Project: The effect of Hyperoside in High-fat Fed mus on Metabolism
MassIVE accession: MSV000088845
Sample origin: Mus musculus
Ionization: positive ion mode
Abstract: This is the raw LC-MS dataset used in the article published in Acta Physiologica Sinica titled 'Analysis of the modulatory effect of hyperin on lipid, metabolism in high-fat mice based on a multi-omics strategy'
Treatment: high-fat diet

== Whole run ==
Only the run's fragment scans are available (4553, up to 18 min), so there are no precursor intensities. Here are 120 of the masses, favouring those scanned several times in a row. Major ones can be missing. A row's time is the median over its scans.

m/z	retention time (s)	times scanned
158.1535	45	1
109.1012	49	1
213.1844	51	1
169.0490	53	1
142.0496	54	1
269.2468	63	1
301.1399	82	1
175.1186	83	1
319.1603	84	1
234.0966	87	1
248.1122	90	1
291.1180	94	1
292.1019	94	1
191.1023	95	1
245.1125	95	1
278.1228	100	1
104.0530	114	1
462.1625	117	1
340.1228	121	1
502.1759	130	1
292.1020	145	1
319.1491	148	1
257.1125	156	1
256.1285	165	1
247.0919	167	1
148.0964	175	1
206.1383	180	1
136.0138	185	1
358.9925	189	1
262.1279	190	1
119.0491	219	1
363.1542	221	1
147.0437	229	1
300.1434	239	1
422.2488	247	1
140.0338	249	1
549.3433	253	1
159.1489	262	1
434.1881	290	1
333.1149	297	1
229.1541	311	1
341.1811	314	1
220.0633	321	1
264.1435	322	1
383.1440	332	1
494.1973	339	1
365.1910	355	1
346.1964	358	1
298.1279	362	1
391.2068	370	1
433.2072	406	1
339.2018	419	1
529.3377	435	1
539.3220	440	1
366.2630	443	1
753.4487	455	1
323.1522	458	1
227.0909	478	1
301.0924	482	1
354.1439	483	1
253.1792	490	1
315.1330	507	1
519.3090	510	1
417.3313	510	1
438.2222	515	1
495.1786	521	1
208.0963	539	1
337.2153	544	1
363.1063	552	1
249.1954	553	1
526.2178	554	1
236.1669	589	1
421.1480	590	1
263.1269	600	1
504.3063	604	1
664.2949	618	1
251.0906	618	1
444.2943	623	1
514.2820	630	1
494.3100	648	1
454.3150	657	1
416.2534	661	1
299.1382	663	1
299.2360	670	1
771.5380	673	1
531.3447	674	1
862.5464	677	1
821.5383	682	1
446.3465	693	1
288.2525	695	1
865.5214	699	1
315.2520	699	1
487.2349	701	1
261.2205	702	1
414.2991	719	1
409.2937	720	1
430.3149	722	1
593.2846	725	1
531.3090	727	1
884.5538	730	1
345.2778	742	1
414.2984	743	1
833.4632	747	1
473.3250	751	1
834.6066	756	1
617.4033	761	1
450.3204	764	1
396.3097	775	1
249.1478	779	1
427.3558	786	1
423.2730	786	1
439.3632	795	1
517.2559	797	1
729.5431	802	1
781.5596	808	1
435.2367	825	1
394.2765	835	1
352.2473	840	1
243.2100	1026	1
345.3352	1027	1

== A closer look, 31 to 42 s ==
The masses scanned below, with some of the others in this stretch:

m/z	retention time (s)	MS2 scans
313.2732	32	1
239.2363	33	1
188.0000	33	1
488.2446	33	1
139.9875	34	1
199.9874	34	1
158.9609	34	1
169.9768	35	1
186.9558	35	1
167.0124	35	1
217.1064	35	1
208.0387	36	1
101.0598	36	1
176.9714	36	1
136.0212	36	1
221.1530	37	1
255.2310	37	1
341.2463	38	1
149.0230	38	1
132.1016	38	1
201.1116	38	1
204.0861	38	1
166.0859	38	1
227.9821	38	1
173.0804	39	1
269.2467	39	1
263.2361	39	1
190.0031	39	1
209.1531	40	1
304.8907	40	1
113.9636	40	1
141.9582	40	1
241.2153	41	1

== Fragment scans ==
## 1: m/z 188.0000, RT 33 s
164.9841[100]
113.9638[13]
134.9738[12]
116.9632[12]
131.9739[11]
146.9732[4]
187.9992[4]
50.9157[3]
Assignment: Reads as inorganic or metal-containing ion.

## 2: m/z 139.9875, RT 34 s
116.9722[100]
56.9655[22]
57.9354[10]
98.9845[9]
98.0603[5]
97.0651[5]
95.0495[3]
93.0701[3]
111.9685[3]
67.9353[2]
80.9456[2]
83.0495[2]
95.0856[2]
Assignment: Reads as inorganic or metal-containing ion.

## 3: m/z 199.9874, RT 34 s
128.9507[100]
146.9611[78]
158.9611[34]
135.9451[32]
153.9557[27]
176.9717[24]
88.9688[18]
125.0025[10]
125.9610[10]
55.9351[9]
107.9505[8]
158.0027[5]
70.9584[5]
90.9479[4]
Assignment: Reads as inorganic or metal-containing ion.

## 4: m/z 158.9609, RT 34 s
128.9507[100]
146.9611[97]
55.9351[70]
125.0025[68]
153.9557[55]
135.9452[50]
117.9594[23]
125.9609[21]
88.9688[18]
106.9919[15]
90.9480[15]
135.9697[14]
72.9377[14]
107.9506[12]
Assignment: Reads as inorganic or metal-containing ion.

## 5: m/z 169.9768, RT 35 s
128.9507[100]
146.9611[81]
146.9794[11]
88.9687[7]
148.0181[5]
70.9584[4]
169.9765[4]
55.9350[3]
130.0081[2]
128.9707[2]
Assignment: Reads as inorganic or metal-containing ion.

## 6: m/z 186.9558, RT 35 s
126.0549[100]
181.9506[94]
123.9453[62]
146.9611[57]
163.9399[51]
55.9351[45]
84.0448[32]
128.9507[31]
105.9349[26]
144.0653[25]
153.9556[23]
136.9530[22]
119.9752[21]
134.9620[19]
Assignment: Reads as inorganic or metal-containing ion.

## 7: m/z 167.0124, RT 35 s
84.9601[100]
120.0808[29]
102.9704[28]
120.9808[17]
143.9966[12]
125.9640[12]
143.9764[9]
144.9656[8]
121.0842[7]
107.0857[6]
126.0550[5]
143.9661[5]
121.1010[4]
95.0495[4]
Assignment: No confident formula. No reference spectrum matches.

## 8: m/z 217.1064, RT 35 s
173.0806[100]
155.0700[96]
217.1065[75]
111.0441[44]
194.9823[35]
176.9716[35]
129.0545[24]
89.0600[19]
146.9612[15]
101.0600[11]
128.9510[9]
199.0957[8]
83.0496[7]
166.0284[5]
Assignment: [M+H]+ of C10H16O5; a weak lead is Lactone G (AA-DEG), O=C1CCCCC(=O)OCCOCCO1 or something close to it.
Chance of each structure for C10H16O5 [M+H]+:
Lactone G (AA-DEG), O=C1CCCCC(=O)OCCOCCO1, p=30%
not listed, p=70%
Annotated peaks:
83.0496 C5H7O+ (loss of C5H10O4)
89.0600 C4H9O2+ (loss of C6H8O3)
101.0600 C5H9O2+ (loss of C5H8O3)
111.0441 C6H7O2+ (loss of C4H10O3)
129.0545 C6H9O3+ (loss of C4H8O2)
155.0700 C8H11O3+ (loss of C2H6O2)
173.0806 C8H13O4+ (loss of C2H4O)
199.0957 C10H15O4+ (loss of H2O)
217.1065 precursor

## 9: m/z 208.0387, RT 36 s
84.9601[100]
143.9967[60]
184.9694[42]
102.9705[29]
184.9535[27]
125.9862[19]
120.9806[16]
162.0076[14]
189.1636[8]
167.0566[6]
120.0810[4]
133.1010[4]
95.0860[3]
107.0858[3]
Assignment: Probably not a sample metabolite as such: calcium adduct ion, CaC7H10N3O2+.

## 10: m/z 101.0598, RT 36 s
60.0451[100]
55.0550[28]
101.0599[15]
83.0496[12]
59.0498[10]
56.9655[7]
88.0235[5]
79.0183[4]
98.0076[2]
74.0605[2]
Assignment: Best ion formula, uncertain: C5H9O2+. Some main peaks are unassigned, so the spectrum may be mixed.

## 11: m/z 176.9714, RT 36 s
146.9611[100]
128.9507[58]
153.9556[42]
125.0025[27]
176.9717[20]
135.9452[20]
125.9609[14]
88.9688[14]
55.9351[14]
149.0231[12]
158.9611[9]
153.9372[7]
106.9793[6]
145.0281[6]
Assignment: Reads as inorganic or metal-containing ion.

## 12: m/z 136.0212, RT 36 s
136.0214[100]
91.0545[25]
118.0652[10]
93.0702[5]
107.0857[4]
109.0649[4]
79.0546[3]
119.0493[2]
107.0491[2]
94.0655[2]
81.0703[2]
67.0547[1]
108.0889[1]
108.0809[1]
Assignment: Best ion formula, uncertain: C7H6NS+. This spectrum alone may not be enough to confirm it.

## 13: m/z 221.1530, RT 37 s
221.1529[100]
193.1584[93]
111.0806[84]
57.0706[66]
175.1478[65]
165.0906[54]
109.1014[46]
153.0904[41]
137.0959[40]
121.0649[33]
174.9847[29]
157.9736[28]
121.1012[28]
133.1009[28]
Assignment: Composition C14H21O2+; not identified further.
Annotated peaks:
57.0706 C4H9+ (loss of C10H12O2)
109.1014 C8H13+ (loss of C6H8O2)
111.0806 C7H11O+ (loss of C7H10O)
121.0649 C8H9O+ (loss of C6H12O)
121.1012 C9H13+ (loss of C5H8O2)
133.1009 C10H13+ (loss of C4H8O2)
137.0959 C9H13O+ (loss of C5H8O)
153.0904 C9H13O2+ (loss of C5H8)
165.0906 C10H13O2+ (loss of C4H8)
175.1478 C13H19+ (loss of CH2O2)
193.1584 C13H21O+ (loss of CO)
221.1529 precursor

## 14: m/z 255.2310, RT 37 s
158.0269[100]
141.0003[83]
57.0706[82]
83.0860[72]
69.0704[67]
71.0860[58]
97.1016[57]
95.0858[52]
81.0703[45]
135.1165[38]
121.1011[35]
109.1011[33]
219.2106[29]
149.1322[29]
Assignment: Composition C16H31O2+; not identified further.
Annotated peaks:
57.0706 C4H9+ (loss of C12H22O2)
69.0704 C5H9+ (loss of C11H22O2)
71.0860 C5H11+ (loss of C11H20O2)
81.0703 C6H9+ (loss of C10H22O2)
83.0860 C6H11+ (loss of C10H20O2)
95.0858 C7H11+ (loss of C9H20O2)
97.1016 C7H13+ (loss of C9H18O2)
109.1011 C8H13+ (loss of C8H18O2)
121.1011 C9H13+
135.1165 C10H15+
219.2106 C16H27+ (loss of 2 H2O)

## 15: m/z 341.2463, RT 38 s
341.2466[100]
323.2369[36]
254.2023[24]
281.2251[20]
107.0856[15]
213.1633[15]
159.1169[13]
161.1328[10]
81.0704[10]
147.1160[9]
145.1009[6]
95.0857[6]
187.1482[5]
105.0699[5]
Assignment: C23H33O2+; most likely C23H36O4 as [M+H-2H2O]+. No structure assigned.
Chance of each structure for C23H36O4 [M+H-2H2O]+:
CC(CC(=O)O)C1CCC2C3C=CC4CC(O)CCC4(C)C3CC(O)C12C, p=16%
CC(CC(=O)O)C1C=CC2C3C(O)CC4CC(O)CCC4(C)C3CCC12C (in silico), p=14%
not listed, p=70%
Annotated peaks:
81.0704 C6H9+
95.0857 C7H11+
105.0699 C8H9+
107.0856 C8H11+
145.1009 C11H13+ (loss of C12H20O2)
147.1160 C11H15+ (loss of C12H18O2)
159.1169 C12H15+ (loss of C11H18O2)
161.1328 C12H17+ (loss of C11H16O2)
187.1482 C14H19+ (loss of C9H14O2)
213.1633 C16H21+ (loss of C7H12O2)
254.2023 C19H26+•
323.2369 C23H31O+ (loss of H2O)
341.2466 precursor

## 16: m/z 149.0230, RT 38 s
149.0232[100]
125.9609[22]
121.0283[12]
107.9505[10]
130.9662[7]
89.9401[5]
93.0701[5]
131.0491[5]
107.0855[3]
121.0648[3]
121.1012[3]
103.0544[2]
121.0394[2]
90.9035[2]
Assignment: Reads as inorganic or metal-containing ion.

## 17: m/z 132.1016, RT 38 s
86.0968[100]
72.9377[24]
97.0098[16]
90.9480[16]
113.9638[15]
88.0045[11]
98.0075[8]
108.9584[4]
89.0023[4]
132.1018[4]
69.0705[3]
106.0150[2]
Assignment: C6H14NO2+; most likely C6H13NO2 as [M+H]+. No structure assigned. Likely class: Carboxylic acids and derivatives.
Chance of each structure for C6H13NO2 [M+H]+:
Leucine, CC(C)CC(N)C(=O)O, p=44%
Isoleucine, CCC(C)C(N)C(=O)O, p=6%
not listed, p=50%
Annotated peaks:
86.0968 C5H12N+ (loss of CH2O2)
132.1018 precursor

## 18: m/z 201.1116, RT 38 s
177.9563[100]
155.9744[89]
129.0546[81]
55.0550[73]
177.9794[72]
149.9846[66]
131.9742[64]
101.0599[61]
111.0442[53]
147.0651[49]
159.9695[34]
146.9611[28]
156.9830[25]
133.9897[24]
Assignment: Composition C10H17O4+; not identified further. Some main peaks are unassigned, so the spectrum may be mixed.

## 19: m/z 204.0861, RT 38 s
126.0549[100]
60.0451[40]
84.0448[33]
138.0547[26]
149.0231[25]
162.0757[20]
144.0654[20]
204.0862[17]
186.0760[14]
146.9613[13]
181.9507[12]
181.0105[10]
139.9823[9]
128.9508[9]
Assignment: Composition C8H14NO5+; not identified further. Likely class: Organooxygen compounds.
Annotated peaks:
60.0451 C2H6NO+ (loss of C6H8O4)
84.0448 C4H6NO+ (loss of C4H8O4)
126.0549 C6H8NO2+ (loss of C2H6O3)
138.0547 C7H8NO2+
144.0654 C6H10NO3+ (loss of C2H4O2)
162.0757 C6H12NO4+ (loss of C2H2O)
186.0760 C8H12NO4+ (loss of H2O)
204.0862 precursor

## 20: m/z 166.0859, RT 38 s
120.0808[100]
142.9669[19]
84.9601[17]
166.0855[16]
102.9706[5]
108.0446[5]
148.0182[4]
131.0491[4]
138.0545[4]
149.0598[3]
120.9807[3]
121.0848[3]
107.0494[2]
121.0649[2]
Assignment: [M+H]+ of C9H11NO2, probably Phenylalanine, NC(Cc1ccccc1)C(=O)O. Likely class: Carboxylic acids and derivatives.
Chance of each structure for C9H11NO2 [M+H]+:
Phenylalanine, NC(Cc1ccccc1)C(=O)O, p=87%
not listed, p=13%
Annotated peaks:
108.0446 C6H6NO+ (loss of C3H6O)
120.0808 C8H10N+ phenylalanine immonium
166.0855 precursor

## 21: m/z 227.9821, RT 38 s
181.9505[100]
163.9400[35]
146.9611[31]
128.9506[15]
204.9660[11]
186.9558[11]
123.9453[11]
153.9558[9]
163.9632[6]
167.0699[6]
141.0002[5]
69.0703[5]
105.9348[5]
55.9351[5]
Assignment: Reads as inorganic or metal-containing ion.

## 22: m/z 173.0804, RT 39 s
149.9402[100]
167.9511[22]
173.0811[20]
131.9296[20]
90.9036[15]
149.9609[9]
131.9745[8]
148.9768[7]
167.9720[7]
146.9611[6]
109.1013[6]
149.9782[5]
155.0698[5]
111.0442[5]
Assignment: Composition C8H13O4+; not identified further. Possibly formed in the source. Some main peaks are unassigned, so the spectrum may be mixed.

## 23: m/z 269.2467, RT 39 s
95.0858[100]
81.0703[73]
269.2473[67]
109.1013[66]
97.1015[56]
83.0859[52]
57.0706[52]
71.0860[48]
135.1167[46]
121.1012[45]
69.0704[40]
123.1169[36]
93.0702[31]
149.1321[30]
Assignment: Composition C17H33O2+; not identified further.
Annotated peaks:
57.0706 C4H9+
69.0704 C5H9+
71.0860 C5H11+ (loss of C12H22O2)
81.0703 C6H9+ (loss of C11H24O2)
83.0859 C6H11+ (loss of C11H22O2)
93.0702 C7H9+
95.0858 C7H11+ (loss of C10H22O2)
97.1015 C7H13+ (loss of C10H20O2)
109.1013 C8H13+ (loss of C9H20O2)
121.1012 C9H13+
123.1169 C9H15+ (loss of C8H18O2)
135.1167 C10H15+
269.2473 precursor

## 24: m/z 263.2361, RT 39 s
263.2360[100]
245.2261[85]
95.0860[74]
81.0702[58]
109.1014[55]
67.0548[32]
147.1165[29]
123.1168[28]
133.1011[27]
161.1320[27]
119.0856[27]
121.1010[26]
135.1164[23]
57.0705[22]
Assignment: Composition C18H31O+; not identified further. Likely class: Fatty Acyls.
Annotated peaks:
57.0705 C4H9+
67.0548 C5H7+ (loss of C13H24O)
81.0702 C6H9+ (loss of C12H22O)
95.0860 C7H11+ (loss of C11H20O)
109.1014 C8H13+ (loss of C10H18O)
119.0856 C9H11+ (loss of C9H20O)
121.1010 C9H13+ (loss of C9H18O)
123.1168 C9H15+ (loss of C9H16O)
133.1011 C10H13+ (loss of C8H18O)
135.1164 C10H15+ (loss of C8H16O)
147.1165 C11H15+ (loss of C7H16O)
161.1320 C12H17+ (loss of C6H14O)
245.2261 C18H29+ (loss of H2O)
263.2360 precursor

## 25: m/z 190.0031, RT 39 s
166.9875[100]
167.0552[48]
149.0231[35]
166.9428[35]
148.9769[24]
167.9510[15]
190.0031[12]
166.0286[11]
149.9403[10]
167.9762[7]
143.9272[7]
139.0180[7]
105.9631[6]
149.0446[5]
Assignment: Reads as inorganic or metal-containing ion.

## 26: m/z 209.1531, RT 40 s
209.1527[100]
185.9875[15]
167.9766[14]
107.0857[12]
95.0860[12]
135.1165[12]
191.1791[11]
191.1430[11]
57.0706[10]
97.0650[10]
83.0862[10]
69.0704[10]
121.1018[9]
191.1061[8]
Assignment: Composition C13H21O2+; not identified further.
Annotated peaks:
57.0706 C4H9+ (loss of C9H12O2)
69.0704 C5H9+ (loss of C8H12O2)
83.0862 C6H11+ (loss of C7H10O2)
95.0860 C7H11+ (loss of C6H10O2)
97.0650 C6H9O+ (loss of C7H12O)
107.0857 C8H11+ (loss of C5H10O2)
121.1018 C9H13+ (loss of C4H8O2)
135.1165 C10H15+ (loss of C3H6O2)
191.1430 C13H19O+ (loss of H2O)
209.1527 precursor

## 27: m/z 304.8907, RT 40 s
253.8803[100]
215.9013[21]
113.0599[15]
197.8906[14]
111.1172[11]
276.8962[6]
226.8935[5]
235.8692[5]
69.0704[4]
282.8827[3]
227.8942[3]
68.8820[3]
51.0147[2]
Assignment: Reads as inorganic or metal-containing ion.

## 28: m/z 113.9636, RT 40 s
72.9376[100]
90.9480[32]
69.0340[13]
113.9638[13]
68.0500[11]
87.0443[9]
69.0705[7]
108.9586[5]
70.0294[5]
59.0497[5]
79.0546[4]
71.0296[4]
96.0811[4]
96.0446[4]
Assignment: Probably not a sample metabolite as such: iron adduct ion, FeC2H4NO+.

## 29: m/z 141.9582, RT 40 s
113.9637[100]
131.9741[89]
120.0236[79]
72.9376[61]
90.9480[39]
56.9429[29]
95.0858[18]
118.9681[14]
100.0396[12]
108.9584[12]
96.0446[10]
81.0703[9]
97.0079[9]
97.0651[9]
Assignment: Reads as inorganic or metal-containing ion.

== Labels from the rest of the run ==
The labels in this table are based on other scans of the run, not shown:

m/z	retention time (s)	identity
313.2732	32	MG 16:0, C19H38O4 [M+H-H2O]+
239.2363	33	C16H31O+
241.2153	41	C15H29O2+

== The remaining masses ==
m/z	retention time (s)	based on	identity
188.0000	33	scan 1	probably an inorganic or metal-containing ion
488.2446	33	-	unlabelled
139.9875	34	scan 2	probably an inorganic or metal-containing ion
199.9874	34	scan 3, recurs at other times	probably an inorganic or metal-containing ion (perhaps background, or a peak's tail)
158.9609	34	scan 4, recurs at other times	probably an inorganic or metal-containing ion (perhaps background, or a peak's tail)
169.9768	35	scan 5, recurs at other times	probably an inorganic or metal-containing ion (perhaps background, or a peak's tail)
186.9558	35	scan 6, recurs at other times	probably an inorganic or metal-containing ion (perhaps background, or a peak's tail)
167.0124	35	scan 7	unlabelled
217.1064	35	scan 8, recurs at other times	tentatively Lactone G (AA-DEG) or an isomer, C10H16O5 [M+H]+, usually a lab contaminant (perhaps background, or a peak's tail)
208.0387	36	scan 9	probably a calcium adduct ion
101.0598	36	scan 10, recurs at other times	tentatively C5H9O2+ (the spectrum may be mixed) (perhaps background, or a peak's tail)
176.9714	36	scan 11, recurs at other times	probably an inorganic or metal-containing ion (perhaps background, or a peak's tail)
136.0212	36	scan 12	tentatively C7H6NS+
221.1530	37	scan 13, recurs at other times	C14H21O2+ (perhaps background, or a peak's tail)
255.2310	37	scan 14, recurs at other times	C16H31O2+ (perhaps background, or a peak's tail)
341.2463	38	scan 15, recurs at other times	probably C23H36O4 [M+H-2H2O]+ (perhaps background, or a peak's tail)
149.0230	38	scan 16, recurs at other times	probably an inorganic or metal-containing ion (perhaps background, or a peak's tail)
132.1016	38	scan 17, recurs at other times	probably C6H13NO2 [M+H]+ (perhaps background, or a peak's tail)
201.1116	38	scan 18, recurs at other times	probably C10H17O4+ (the spectrum may be mixed) (perhaps background, or a peak's tail)
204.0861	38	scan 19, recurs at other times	C8H14NO5+ (perhaps background, or a peak's tail)
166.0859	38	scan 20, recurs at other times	likely Phenylalanine, C9H11NO2 [M+H]+ (perhaps background, or a peak's tail)
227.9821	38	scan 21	probably an inorganic or metal-containing ion
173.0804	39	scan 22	probably C8H13O4+ (the spectrum may be mixed)
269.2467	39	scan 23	C17H33O2+
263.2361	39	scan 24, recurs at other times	C18H31O+ (perhaps background, or a peak's tail)
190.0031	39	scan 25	probably an inorganic or metal-containing ion
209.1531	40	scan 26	C13H21O2+
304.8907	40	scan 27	probably an inorganic or metal-containing ion
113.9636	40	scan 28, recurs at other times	probably an iron adduct ion (perhaps background, or a peak's tail)
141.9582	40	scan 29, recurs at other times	probably an inorganic or metal-containing ion (perhaps background, or a peak's tail)